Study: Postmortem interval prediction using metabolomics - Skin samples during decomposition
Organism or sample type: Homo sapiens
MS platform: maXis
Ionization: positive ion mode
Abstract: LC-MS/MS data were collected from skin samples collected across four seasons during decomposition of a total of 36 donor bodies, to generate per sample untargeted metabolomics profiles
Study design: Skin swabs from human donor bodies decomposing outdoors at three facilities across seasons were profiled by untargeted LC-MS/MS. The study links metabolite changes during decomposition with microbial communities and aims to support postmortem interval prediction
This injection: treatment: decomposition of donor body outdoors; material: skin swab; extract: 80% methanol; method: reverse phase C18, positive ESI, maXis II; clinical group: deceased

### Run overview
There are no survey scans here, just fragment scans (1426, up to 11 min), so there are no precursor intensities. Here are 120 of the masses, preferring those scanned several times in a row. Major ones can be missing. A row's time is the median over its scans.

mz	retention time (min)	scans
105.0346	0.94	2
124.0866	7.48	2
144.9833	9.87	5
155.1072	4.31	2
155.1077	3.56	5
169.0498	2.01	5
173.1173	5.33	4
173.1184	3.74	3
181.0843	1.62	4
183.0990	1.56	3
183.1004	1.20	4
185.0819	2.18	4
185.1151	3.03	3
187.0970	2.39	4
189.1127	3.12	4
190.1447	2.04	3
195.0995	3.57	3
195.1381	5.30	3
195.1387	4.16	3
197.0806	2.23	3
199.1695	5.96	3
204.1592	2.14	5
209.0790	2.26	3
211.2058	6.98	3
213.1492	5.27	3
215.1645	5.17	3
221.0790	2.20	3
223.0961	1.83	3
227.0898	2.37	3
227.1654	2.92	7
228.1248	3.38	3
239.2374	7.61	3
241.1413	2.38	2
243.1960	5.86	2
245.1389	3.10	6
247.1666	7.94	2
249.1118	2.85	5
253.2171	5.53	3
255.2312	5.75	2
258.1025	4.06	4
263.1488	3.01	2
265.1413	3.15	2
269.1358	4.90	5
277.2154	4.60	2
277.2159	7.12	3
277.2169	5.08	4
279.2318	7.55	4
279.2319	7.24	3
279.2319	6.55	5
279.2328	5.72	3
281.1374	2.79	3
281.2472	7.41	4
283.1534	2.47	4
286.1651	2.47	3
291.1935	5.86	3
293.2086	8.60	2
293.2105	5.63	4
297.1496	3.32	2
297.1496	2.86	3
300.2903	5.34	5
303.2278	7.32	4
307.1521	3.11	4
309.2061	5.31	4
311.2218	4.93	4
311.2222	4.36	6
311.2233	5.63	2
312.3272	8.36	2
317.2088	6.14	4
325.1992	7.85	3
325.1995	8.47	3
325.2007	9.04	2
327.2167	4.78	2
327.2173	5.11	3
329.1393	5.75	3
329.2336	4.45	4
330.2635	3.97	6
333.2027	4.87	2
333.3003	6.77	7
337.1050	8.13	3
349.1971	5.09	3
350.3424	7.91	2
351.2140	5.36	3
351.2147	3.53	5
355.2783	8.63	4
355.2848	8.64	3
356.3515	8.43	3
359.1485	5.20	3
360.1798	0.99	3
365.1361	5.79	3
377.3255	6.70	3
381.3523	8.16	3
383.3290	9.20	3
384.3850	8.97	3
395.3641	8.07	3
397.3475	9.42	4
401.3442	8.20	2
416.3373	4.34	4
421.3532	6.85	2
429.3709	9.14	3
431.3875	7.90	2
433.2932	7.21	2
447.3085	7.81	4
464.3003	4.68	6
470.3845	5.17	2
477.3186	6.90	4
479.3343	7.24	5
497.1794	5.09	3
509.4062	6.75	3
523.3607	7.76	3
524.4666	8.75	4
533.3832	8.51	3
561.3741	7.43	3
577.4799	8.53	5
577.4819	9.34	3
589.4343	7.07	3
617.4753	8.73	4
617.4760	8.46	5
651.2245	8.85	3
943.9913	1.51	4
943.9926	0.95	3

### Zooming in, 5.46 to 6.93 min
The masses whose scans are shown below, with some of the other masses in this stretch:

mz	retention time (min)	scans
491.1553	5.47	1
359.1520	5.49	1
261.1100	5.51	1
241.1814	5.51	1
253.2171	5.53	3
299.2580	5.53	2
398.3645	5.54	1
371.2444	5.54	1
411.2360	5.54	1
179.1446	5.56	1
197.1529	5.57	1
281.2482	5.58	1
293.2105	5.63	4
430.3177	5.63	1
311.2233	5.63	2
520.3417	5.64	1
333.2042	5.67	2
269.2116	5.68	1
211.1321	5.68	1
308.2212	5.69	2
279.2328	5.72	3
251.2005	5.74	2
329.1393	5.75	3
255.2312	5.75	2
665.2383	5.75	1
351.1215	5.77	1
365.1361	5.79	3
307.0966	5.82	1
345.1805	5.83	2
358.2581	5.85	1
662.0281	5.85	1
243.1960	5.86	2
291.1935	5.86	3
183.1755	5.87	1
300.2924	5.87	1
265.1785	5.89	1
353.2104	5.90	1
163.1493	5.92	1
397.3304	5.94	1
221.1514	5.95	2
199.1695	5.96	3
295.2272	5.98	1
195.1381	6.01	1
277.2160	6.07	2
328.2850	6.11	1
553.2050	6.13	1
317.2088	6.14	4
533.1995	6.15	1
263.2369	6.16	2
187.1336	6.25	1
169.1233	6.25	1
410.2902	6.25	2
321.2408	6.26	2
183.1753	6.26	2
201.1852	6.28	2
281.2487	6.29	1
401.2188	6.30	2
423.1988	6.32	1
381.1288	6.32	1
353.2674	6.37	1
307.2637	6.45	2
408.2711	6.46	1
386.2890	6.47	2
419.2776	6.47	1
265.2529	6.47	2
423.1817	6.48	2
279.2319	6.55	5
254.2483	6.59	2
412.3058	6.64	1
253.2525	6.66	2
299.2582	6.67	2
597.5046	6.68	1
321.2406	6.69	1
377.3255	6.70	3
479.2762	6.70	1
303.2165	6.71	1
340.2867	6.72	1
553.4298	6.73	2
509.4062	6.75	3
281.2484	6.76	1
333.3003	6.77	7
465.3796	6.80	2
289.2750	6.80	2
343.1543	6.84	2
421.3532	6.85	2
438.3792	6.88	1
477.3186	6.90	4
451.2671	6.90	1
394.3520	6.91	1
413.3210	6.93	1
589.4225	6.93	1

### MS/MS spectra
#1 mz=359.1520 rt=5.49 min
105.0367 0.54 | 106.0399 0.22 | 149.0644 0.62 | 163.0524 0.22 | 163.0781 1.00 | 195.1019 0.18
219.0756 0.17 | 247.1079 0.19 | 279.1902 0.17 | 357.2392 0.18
Tentative composition C20H23O6+. A better scan would help confirm this. Much of the strong signal is not assigned to this ion.

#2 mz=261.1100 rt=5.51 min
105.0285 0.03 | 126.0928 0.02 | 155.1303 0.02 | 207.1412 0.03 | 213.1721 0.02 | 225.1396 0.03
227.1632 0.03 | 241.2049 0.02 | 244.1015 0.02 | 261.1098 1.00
Composition C13H18NaO4+; not identified further. This ion alone may not settle the call.

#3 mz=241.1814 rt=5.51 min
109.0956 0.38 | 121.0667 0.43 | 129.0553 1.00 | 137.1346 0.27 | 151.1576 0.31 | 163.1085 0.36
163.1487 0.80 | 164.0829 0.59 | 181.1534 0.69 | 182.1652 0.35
Tentative composition C14H25O3+. A better scan would help confirm this. Much of the strong signal is not assigned to this ion.

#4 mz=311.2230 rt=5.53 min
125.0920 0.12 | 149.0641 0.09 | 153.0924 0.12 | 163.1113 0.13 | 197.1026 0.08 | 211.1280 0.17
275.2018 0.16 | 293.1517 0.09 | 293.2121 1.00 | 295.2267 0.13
Likely formula C18H30O4 ([M+H]+, ion C18H31O4+). Confidence 0.84.
Assigned peaks: 153.0924 C9H13O2+; 163.1113 C11H15O+; 275.2018 C18H27O2+ loss of 2 H2O; 293.2121 C18H29O3+ loss of H2O

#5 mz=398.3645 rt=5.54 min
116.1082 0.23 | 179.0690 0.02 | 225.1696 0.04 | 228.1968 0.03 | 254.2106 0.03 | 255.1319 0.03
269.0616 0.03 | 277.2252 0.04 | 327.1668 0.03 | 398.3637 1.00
Formula candidates: C24H48NO3+ 0.27. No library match.

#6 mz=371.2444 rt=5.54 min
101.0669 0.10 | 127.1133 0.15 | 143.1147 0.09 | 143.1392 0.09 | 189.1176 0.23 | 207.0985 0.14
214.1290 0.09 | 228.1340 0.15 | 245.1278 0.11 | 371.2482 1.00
Small ions: 127.1133 C8H15O+. No confident formula. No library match.

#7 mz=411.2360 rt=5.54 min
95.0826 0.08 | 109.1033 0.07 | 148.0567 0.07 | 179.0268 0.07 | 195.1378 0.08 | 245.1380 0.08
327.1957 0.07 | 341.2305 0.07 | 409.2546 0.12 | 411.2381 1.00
Composition C20H36NaO7+; not identified further. This ion alone may not settle the call.

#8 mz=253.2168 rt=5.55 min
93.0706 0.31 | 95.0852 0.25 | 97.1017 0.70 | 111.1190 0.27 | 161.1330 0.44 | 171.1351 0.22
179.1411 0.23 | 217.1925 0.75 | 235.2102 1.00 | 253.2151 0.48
Tentative composition C16H29O2+.

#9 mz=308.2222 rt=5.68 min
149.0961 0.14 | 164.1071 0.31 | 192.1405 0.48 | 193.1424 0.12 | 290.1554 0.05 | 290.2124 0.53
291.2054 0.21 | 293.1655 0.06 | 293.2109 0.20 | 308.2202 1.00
Likely formula C18H29NO3 ([M+H]+, ion C18H30NO3+). Confidence 0.82.
Structure candidates for C18H29NO3 [M+H]+, most likely first: 14% O=C(O)CC1(CN2CC3(CCCCC3)CC2=O)CCCCC1; 86% not listed
Assigned peaks: 149.0961 C10H13O+; 164.1071 C10H14NO+; 192.1405 C12H18NO+; 290.2124 C18H28NO2+ loss of H2O; 308.2202 C18H30NO3+ precursor

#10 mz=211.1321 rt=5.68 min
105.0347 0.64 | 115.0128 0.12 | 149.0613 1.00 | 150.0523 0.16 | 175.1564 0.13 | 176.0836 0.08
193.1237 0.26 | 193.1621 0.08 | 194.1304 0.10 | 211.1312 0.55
Likely formula C12H18O3 ([M+H]+, ion C12H19O3+). Confidence 0.92.
Assigned peaks: 105.0347 C7H5O+; 149.0613 C9H9O2+; 193.1237 C12H17O2+ loss of H2O; 211.1312 C12H19O3+ precursor

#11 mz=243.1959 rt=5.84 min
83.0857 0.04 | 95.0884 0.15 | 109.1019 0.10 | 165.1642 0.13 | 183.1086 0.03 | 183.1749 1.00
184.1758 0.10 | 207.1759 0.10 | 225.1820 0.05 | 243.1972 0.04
Composition C14H27O3+; not identified further. Confidence 1.00.
Assigned peaks: 109.1019 C8H13+; 165.1642 C12H21+ loss of C2H6O3; 183.1749 C12H23O+ loss of C2H4O2; 207.1759 C14H23O+ loss of 2 H2O; 243.1972 C14H27O3+ precursor

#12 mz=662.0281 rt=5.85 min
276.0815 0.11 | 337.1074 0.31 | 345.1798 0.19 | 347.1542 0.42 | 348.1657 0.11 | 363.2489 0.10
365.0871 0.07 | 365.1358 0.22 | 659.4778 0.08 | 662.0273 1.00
No confident formula. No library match.

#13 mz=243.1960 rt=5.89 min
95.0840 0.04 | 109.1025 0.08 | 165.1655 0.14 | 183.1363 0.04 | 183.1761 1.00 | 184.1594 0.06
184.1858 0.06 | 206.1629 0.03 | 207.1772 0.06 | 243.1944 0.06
Composition C14H27O3+; not identified further. Confidence 1.00.
Assigned peaks: 95.0840 C7H11+; 109.1025 C8H13+; 165.1655 C12H21+ loss of C2H6O3; 183.1363 C11H19O2+ loss of C3H8O; 183.1761 C12H23O+ loss of C2H4O2; 243.1944 C14H27O3+ precursor

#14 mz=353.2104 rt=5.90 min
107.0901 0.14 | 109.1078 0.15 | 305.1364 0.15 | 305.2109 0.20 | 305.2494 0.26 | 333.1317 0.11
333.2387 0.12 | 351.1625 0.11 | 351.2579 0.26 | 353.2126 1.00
Tentative composition C21H30NaO3+. This ion alone may not settle the call.

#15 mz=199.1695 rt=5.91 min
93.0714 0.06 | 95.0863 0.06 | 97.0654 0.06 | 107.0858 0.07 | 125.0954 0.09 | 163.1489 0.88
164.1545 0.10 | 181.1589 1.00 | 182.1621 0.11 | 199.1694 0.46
Neutral formula C12H22O2 ([M+H]+); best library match gamma-Dodecalactone, SMILES CCCCCCCCC1CCC(=O)O1. (Organoheterocyclic compounds > Lactones).
Assigned peaks: 95.0863 C7H11+; 107.0858 C8H11+; 125.0954 C8H13O+ loss of C4H10O; 163.1489 C12H19+ loss of 2 H2O; 181.1589 C12H21O+ loss of H2O; 199.1694 C12H23O2+ precursor

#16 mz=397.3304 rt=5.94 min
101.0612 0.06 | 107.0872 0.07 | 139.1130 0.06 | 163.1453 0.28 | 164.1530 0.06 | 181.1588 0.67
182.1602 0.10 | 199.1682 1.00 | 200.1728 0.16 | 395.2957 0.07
Appears at about the same time as scan 15, and together they fit one molecule, C12H22O2, as [M+H]+ there and [2M+H]+ here. So this ion is probably C24H45O4+.
Assigned peaks: 101.0612 C5H9O2+; 107.0872 C8H11+; 139.1130 C9H15O+; 181.1588 C12H21O+; 199.1682 C12H23O2+

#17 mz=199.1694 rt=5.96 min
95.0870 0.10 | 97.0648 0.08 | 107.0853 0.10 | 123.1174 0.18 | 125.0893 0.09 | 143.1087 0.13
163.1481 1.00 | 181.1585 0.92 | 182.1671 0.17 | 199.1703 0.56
Likely formula C12H22O2 ([M+H]+, ion C12H23O2+). Confidence 1.00. Class: Lactones.
Assigned peaks: 95.0870 C7H11+; 97.0648 C6H9O+; 107.0853 C8H11+; 123.1174 C9H15+ loss of C3H8O2; 163.1481 C12H19+ loss of 2 H2O; 181.1585 C12H21O+ loss of H2O; 199.1703 C12H23O2+ precursor

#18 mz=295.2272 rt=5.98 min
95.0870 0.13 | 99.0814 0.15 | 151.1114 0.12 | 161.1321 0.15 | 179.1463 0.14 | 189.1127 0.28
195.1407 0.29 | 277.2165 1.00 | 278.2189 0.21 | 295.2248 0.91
Tentative: FA 18:3;O (C18H30O3, [M+H]+). (fatty acid).
Assigned peaks: 95.0870 C7H11+; 99.0814 C6H11O+; 151.1114 C10H15O+; 161.1321 C12H17+; 277.2165 C18H29O2+ loss of H2O; 295.2248 C18H31O3+ precursor

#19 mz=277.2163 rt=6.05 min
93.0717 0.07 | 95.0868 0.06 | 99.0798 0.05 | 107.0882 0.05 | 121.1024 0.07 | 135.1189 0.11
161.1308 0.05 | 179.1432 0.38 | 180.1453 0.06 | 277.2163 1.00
Composition C18H29O2+; not identified further. Confidence 0.99.
Assigned peaks: 93.0717 C7H9+; 95.0868 C7H11+; 99.0798 C6H11O+; 121.1024 C9H13+; 161.1308 C12H17+; 179.1432 C12H19O+ loss of C6H10O; 277.2163 C18H29O2+ precursor

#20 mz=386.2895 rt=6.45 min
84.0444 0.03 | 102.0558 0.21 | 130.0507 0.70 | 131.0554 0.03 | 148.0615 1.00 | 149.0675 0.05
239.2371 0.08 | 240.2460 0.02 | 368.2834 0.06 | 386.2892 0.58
C21H39NO5, [M+H]+, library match (level 2). SMILES CCCCCCCCCCCCCCCC(=O)NC(CCC(=O)O)C(=O)O Branching and double-bond position are not determined by this spectrum.
Assigned peaks: 84.0444 C4H6NO+; 102.0558 C4H8NO2+; 130.0507 C5H8NO3+; 148.0615 C5H10NO4+; 239.2371 C16H31O+; 386.2892 C21H40NO5+ precursor

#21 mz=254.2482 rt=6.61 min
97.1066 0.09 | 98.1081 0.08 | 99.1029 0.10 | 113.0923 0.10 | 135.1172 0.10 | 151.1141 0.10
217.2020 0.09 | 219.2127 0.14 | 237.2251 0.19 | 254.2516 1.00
Mass differences fit H2O + NH3 to 219.2127. No confident formula. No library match.

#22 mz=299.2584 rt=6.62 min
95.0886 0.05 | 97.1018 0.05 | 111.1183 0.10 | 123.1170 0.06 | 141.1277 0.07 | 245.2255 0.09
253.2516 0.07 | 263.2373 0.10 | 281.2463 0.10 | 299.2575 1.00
Composition C18H35O3+; not identified further. Confidence 1.00.
Assigned peaks: 97.1018 C7H13+; 111.1183 C8H15+; 123.1170 C9H15+; 141.1277 C9H17O+; 245.2255 C18H29+ loss of 3 H2O; 253.2516 C17H33O+ loss of CH2O2; 263.2373 C18H31O+ loss of 2 H2O; 281.2463 C18H33O2+ loss of H2O; 299.2575 C18H35O3+ precursor

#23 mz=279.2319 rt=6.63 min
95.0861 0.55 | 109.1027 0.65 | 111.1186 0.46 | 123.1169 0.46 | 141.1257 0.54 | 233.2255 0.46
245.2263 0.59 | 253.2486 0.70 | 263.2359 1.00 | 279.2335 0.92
Composition C18H31O2+; not identified further. Confidence 0.98.
Assigned peaks: 95.0861 C7H11+; 109.1027 C8H13+; 111.1186 C8H15+; 123.1169 C9H15+; 141.1257 C9H17O+; 233.2255 C17H29+ loss of CH2O2; 279.2335 C18H31O2+ precursor

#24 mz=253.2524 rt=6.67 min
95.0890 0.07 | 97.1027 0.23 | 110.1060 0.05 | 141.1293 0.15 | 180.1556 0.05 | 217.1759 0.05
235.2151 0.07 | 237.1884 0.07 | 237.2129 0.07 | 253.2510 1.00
Composition C17H33O+; not identified further. A better scan would help confirm this.

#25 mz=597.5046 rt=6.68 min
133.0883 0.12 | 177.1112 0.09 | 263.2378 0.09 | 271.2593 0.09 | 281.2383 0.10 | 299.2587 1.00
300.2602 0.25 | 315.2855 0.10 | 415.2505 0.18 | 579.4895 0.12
Tentative composition C36H69O6+. A better scan would help confirm this. Confidence 0.87.
Assigned peaks: 263.2378 C18H31O+; 299.2587 C18H35O3+

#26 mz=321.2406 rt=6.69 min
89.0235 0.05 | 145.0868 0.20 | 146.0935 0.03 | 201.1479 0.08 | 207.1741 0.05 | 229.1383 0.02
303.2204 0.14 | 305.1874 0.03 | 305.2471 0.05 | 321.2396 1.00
Composition C18H34NaO3+; not identified further. This ion alone may not settle the call. Confidence 0.92.
Assigned peaks: 89.0235 C3H5O3+; 145.0868 C7H13O3+; 201.1479 C11H21O3+; 321.2396 C18H34NaO3+ precursor

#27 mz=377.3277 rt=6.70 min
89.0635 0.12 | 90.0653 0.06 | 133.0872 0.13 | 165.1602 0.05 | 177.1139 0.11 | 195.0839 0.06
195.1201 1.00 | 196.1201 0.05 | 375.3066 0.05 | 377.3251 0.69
Composition C21H45O5+; not identified further. A better scan would help confirm this. Much of the strong signal is not assigned to this ion.

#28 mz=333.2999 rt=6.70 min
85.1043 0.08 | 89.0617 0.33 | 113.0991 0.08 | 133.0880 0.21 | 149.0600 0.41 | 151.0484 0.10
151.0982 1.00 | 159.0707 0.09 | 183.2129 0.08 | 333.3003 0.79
Likely formula C19H40O4 ([M+H]+, ion C19H41O4+). A better scan would help confirm this. Confidence 0.80.
Structure candidates for C19H40O4 [M+H]+, most likely first: 33% 2-[2-(2-tridecoxyethoxy)ethoxy]ethanol, CCCCCCCCCCCCCOCCOCCOCCO; 5% 2-[2-(2-tridecan-5-yloxyethoxy)ethoxy]ethanol, CCCCCCCCC(CCCC)OCCOCCOCCO; 4% 2-[2-[2-(2-pentyloctoxy)ethoxy]ethoxy]ethanol, CCCCCCC(CCCCC)COCCOCCOCCO; 3% 2-[2-(2-tridecan-6-yloxyethoxy)ethoxy]ethanol, CCCCCCCC(CCCCC)OCCOCCOCCO; 3% 2-[2-(2-tridecan-2-yloxyethoxy)ethoxy]ethanol, CCCCCCCCCCCC(C)OCCOCCOCCO; 52% not listed
Assigned peaks: 151.0982 C6H15O4+; 183.2129 C13H27+; 333.3003 C19H41O4+ precursor

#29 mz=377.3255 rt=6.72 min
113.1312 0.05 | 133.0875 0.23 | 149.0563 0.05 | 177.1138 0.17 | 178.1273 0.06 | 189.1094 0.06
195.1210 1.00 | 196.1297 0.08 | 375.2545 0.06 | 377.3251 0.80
Likely formula C21H44O5 ([M+H]+, ion C21H45O5+). Confidence 0.92. Class: Organooxygen compounds.
Structure candidates for C21H44O5 [M+H]+, most likely first: 38% 2-[2-[2-(2-tridecoxyethoxy)ethoxy]ethoxy]ethanol, CCCCCCCCCCCCCOCCOCCOCCOCCO; 6% 1-[2-[2-[2-(2-hexoxyethoxy)ethoxy]ethoxy]ethoxy]heptane, CCCCCCCOCCOCCOCCOCCOCCCCCC; 6% 2-[2-[2-(2-tridecan-6-yloxyethoxy)ethoxy]ethoxy]ethanol, CCCCCCCC(CCCCC)OCCOCCOCCOCCO; 5% 2-[2-[2-(2-tridecan-7-yloxyethoxy)ethoxy]ethoxy]ethanol, CCCCCCC(CCCCCC)OCCOCCOCCOCCO; 5% 1-[2-[2-[2-(2-pentoxyethoxy)ethoxy]ethoxy]ethoxy]octane, CCCCCCCCOCCOCCOCCOCCOCCCCC; 40% not listed
Assigned peaks: 113.1312 C8H17+; 195.1210 C8H19O5+; 377.3251 C21H45O5+ precursor

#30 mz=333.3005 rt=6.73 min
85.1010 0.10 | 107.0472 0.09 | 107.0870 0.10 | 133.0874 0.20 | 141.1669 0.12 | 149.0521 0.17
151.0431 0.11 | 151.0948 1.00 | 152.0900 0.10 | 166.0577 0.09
Likely 2-[2-(2-tridecoxyethoxy)ethoxy]ethanol, CCCCCCCCCCCCCOCCOCCOCCO or a close isomer (C19H40O4, [M+H]+). Confidence 0.70.
Assigned peaks: 85.1010 C6H13+; 107.0870 C8H11+; 151.0948 C6H15O4+

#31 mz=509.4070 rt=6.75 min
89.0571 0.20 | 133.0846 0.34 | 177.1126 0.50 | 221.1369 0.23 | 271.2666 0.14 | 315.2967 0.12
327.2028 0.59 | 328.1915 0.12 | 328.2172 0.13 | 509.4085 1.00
Tentative composition C27H57O8+. A better scan would help confirm this. Confidence 0.79.
Assigned peaks: 327.2028 C14H31O8+; 509.4085 C27H57O8+ precursor

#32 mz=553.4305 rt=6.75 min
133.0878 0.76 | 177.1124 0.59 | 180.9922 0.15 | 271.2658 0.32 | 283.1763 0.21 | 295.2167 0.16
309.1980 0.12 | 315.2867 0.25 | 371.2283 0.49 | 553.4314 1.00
Tentative composition C29H61O9+. Confidence 0.54.
Assigned peaks: 133.0878 C6H13O3+; 177.1124 C8H17O4+; 271.2658 C17H35O2+; 283.1763 C12H27O7+; 315.2867 C19H39O3+; 371.2283 C16H35O9+; 553.4314 C29H61O9+ precursor

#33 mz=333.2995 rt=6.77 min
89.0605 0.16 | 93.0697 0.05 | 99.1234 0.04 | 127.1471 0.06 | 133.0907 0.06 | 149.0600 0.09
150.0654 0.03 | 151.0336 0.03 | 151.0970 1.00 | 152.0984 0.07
Tentatively 2-[2-(2-tridecoxyethoxy)ethoxy]ethanol, CCCCCCCCCCCCCOCCOCCOCCO or a related isomer (C19H40O4, [M+H]+). Confidence 0.51. Class: Organooxygen compounds.
Structure candidates for C19H40O4 [M+H]+, most likely first: 41% 2-[2-(2-tridecoxyethoxy)ethoxy]ethanol, CCCCCCCCCCCCCOCCOCCOCCO; 59% not listed
Assigned peaks: 93.0697 C7H9+; 127.1471 C9H19+; 151.0970 C6H15O4+

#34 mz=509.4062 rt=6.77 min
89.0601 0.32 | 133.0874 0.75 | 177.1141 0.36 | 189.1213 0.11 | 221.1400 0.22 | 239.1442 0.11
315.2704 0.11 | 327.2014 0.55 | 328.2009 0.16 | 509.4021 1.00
Likely formula C27H56O8 ([M+H]+, ion C27H57O8+). A better scan would help confirm this. Confidence 0.84.
Structure candidates for C27H56O8 [M+H]+, most likely first: 22% CCCCCCCCCCCCCOCCOCCOCCOCCOCCOCCOCCO; 9% CC(C)CCCCCCCCCCOCCOCCOCCOCCOCCOCCOCCO; 69% not listed
Assigned peaks: 327.2014 C14H31O8+; 509.4021 C27H57O8+ precursor

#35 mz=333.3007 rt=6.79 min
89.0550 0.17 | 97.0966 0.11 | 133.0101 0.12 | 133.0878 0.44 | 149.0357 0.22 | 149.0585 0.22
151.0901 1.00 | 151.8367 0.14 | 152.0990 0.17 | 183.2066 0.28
Tentative composition C19H41O4+. A better scan would help confirm this. Much of the strong signal is not assigned to this ion.

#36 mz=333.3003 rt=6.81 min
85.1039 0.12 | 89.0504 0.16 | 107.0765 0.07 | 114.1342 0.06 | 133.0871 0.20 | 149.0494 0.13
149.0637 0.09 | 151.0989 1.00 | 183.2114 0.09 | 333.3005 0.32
Tentative composition C19H41O4+. Much of the strong signal is not assigned to this ion.

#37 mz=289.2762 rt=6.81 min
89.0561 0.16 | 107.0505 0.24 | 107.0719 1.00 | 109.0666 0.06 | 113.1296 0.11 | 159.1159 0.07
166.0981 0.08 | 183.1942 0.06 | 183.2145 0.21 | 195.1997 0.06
Likely formula C17H36O3 ([M+H]+, ion C17H37O3+). A better scan would help confirm this. Confidence 0.87.
Assigned peaks: 107.0719 C4H11O3+

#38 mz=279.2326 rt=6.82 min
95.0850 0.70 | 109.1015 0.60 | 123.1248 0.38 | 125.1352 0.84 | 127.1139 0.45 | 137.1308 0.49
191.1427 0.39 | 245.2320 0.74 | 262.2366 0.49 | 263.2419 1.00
No confident formula. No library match.

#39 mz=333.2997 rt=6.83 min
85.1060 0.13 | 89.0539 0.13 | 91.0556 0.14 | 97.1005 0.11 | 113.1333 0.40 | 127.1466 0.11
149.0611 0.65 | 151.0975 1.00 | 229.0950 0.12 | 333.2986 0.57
Likely formula C19H40O4 ([M+H]+, ion C19H41O4+). A better scan would help confirm this. Confidence 0.87.
Structure candidates for C19H40O4 [M+H]+, most likely first: 35% 2-[2-(2-tridecoxyethoxy)ethoxy]ethanol, CCCCCCCCCCCCCOCCOCCOCCO; 4% 2-[2-[2-(2-pentyloctoxy)ethoxy]ethoxy]ethanol, CCCCCCC(CCCCC)COCCOCCOCCO; 61% not listed
Assigned peaks: 91.0556 C7H7+; 97.1005 C7H13+; 113.1333 C8H17+; 127.1466 C9H19+; 151.0975 C6H15O4+; 333.2986 C19H41O4+ precursor

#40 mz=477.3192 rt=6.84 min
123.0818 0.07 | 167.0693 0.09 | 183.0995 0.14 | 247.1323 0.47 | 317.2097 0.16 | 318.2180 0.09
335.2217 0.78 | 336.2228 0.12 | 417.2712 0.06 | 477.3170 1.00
Tentative composition C28H45O6+. Confidence 0.58.
Assigned peaks: 123.0818 C8H11O+; 167.0693 C9H11O3+; 247.1323 C15H19O3+; 317.2097 C20H29O3+; 335.2217 C20H31O4+; 477.3170 C28H45O6+ precursor

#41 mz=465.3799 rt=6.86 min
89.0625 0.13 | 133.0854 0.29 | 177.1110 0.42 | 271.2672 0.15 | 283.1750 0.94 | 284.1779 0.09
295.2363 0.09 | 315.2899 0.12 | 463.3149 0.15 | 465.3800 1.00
Tentative composition C25H53O7+. A better scan would help confirm this. Confidence 0.78.
Structure candidates for C25H52O7 [M+H]+, most likely first: 15% CCCCCCCCCCCCCOCCOCCOCCOCCOCCOCCO; 4% CCCCCCC(CCCCC)COCCOCCOCCOCCOCCOCCO; 4% CCCCCCCCC(CCCC)OCCOCCOCCOCCOCCOCCO; 3% CCCCCCCOCCOCCOCCOCCOCCOCCOCCCCCC; 3% CCCCCCCCOCCOCCOCCOCCOCCOCCOCCCCC; 71% not listed
Assigned peaks: 283.1750 C12H27O7+; 315.2899 C19H39O3+; 465.3800 C25H53O7+ precursor

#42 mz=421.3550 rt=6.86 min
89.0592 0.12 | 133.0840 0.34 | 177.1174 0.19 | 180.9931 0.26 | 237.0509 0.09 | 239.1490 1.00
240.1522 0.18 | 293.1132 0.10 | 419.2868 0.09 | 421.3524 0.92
Likely formula C23H48O6 ([M+H]+, ion C23H49O6+). A better scan would help confirm this. Confidence 0.75.
Structure candidates for C23H48O6 [M+H]+, most likely first: 26% 2-[2-[2-[2-(2-tridecoxyethoxy)ethoxy]ethoxy]ethoxy]ethanol, CCCCCCCCCCCCCOCCOCCOCCOCCOCCO; 7% CCCCCCCCOCCOCCOCCOCCOCCOCCCCC; 6% CCCCCCCOCCOCCOCCOCCOCCOCCCCCC; 3% CCCCCCCC(CCCCC)OCCOCCOCCOCCOCCO; 3% CCCCCCCCC(CCCC)OCCOCCOCCOCCOCCO; 55% not listed
Assigned peaks: 239.1490 C10H23O6+; 421.3524 C23H49O6+ precursor

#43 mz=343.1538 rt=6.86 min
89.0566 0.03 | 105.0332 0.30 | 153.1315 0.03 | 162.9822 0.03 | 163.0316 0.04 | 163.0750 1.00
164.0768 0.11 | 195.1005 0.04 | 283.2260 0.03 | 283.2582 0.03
[M+H]+ of C20H22O5; best candidate, uncertain: Di(propylene glycol) dibenzoate, CC(COCC(C)OC(=O)c1ccccc1)OC(=O)c1ccccc1. A better scan would help confirm this. Confidence 0.69.
Structure candidates for C20H22O5 [M+H]+, most likely first: 69% Di(propylene glycol) dibenzoate, CC(COCC(C)OC(=O)c1ccccc1)OC(=O)c1ccccc1; 9% 3-(3-benzoyloxypropoxy)propyl benzoate, O=C(OCCCOCCCOC(=O)c1ccccc1)c1ccccc1; 7% 2-(2-benzoyloxypropoxy)propyl benzoate, CC(COC(=O)c1ccccc1)OCC(C)OC(=O)c1ccccc1; 15% not listed
Assigned peaks: 105.0332 C7H5O+; 163.0750 C10H11O2+

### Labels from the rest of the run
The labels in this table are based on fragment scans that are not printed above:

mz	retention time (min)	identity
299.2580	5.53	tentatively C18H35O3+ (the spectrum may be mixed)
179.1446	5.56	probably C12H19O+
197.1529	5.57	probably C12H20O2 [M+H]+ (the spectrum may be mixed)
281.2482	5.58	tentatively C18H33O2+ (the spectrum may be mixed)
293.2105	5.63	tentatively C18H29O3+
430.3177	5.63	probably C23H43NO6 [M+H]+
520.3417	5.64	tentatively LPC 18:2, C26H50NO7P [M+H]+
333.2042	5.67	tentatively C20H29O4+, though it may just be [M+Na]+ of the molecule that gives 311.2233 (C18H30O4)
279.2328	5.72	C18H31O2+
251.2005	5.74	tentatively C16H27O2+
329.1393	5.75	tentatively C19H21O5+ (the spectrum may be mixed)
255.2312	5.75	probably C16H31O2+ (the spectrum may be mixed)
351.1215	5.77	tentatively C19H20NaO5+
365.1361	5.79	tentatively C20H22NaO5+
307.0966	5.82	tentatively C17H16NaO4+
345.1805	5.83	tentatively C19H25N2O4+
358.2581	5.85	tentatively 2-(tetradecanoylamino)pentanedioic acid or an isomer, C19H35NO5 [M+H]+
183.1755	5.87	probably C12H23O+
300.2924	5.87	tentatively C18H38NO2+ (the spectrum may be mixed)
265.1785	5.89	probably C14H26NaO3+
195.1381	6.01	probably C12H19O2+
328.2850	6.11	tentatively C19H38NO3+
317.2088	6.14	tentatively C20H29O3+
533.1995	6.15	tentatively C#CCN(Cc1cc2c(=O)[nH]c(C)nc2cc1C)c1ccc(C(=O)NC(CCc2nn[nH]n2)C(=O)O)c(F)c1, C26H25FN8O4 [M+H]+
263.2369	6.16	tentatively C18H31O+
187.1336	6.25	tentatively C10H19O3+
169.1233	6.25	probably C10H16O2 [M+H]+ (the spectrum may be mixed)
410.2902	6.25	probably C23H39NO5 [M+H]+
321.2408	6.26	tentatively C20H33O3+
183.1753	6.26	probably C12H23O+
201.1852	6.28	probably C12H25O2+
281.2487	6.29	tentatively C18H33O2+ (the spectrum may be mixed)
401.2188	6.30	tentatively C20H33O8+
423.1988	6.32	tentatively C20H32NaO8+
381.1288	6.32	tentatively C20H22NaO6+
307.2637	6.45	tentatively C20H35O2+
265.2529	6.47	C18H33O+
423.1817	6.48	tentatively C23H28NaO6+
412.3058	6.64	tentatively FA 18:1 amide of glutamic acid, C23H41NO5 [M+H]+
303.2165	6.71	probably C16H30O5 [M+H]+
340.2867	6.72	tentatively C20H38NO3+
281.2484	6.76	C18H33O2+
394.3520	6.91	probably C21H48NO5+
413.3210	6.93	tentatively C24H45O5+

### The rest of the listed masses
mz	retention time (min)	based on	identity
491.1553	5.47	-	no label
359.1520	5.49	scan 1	tentatively C20H23O6+ (the spectrum may be mixed)
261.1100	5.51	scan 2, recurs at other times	probably C13H18NaO4+ (perhaps background, or a peak's tail)
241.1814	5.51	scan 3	tentatively C14H25O3+ (the spectrum may be mixed)
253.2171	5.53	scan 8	tentatively C16H29O2+
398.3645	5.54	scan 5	no label
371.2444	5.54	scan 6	no label
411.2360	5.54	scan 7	probably C20H36NaO7+
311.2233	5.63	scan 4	probably C18H30O4 [M+H]+
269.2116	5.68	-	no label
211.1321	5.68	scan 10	probably C12H18O3 [M+H]+
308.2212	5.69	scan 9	probably C18H29NO3 [M+H]+
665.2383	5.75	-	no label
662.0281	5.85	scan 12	no label
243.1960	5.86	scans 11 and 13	C14H27O3+
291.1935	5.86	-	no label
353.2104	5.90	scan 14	tentatively C21H30NaO3+
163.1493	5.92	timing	probably [M+H-2H2O]+ of the molecule that gives 199.1695 (putatively gamma-Dodecalactone)
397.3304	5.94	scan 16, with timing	probably [2M+H]+ of the molecule that gives 199.1695 (putatively gamma-Dodecalactone)
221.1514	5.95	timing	probably [M+Na]+ of the molecule that gives 199.1695 (putatively gamma-Dodecalactone)
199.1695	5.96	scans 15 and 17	putatively gamma-Dodecalactone, C12H22O2 [M+H]+
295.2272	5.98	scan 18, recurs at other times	tentatively FA 18:3;O or an isomer, C18H30O3 [M+H]+ (perhaps background, or a peak's tail)
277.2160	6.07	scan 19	C18H29O2+
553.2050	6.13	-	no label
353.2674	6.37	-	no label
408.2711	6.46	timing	probably [M+Na]+ of the molecule that gives 386.2890 (putatively CCCCCCCCCCCCCCCC(=O)NC(CCC(=O)O)C(=O)O or an isomer)
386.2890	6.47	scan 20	putatively CCCCCCCCCCCCCCCC(=O)NC(CCC(=O)O)C(=O)O or an isomer, C21H39NO5 [M+H]+
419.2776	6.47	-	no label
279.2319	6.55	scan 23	C18H31O2+
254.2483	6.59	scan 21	no label
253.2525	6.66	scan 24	probably C17H33O+
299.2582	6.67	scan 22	C18H35O3+
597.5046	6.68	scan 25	tentatively C36H69O6+
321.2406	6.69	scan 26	probably C18H34NaO3+
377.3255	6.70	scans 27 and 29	probably C21H44O5 [M+H]+, in a PEG-type series, so probably a contaminant
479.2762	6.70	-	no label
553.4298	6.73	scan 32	tentatively C29H61O9+, in a PEG-type series, so probably a contaminant
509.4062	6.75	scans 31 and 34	probably C27H56O8 [M+H]+, in a PEG-type series, so probably a contaminant
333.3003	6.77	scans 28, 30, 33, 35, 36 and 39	likely 2-[2-(2-tridecoxyethoxy)ethoxy]ethanol or an isomer, C19H40O4 [M+H]+, usually a lab contaminant
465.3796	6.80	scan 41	tentatively C25H53O7+, in a PEG-type series, so probably a contaminant
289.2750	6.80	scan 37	probably C17H36O3 [M+H]+, in a PEG-type series, so probably a contaminant
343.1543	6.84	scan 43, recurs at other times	tentatively Di(propylene glycol) dibenzoate, C20H22O5 [M+H]+, usually a lab contaminant (perhaps background, or a peak's tail)
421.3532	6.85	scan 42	probably C23H48O6 [M+H]+, in a PEG-type series, so probably a contaminant
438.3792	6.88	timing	probably [M+NH4]+ of the molecule that gives 421.3532 (C23H48O6), in a PEG-type series, so probably a contaminant
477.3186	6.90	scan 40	tentatively C28H45O6+
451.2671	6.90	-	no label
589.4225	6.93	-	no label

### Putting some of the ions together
- At 5.96 min, 4 masses probably come from one molecule, putatively gamma-Dodecalactone (C12H22O2): 199.1695 [M+H]+, 221.1514 [M+Na]+, 163.1493 [M+H-2H2O]+ and 397.3304 [2M+H]+.
- At 6.47 min, 2 masses probably come from one molecule, putatively CCCCCCCCCCCCCCCC(=O)NC(CCC(=O)O)C(=O)O or an isomer (C21H39NO5): 386.2890 [M+H]+ and 408.2711 [M+Na]+.
- At 6.85 min, 2 masses probably come from one molecule, C23H48O6, in a PEG-type series, so probably a contaminant: 421.3532 [M+H]+ and 438.3792 [M+NH4]+.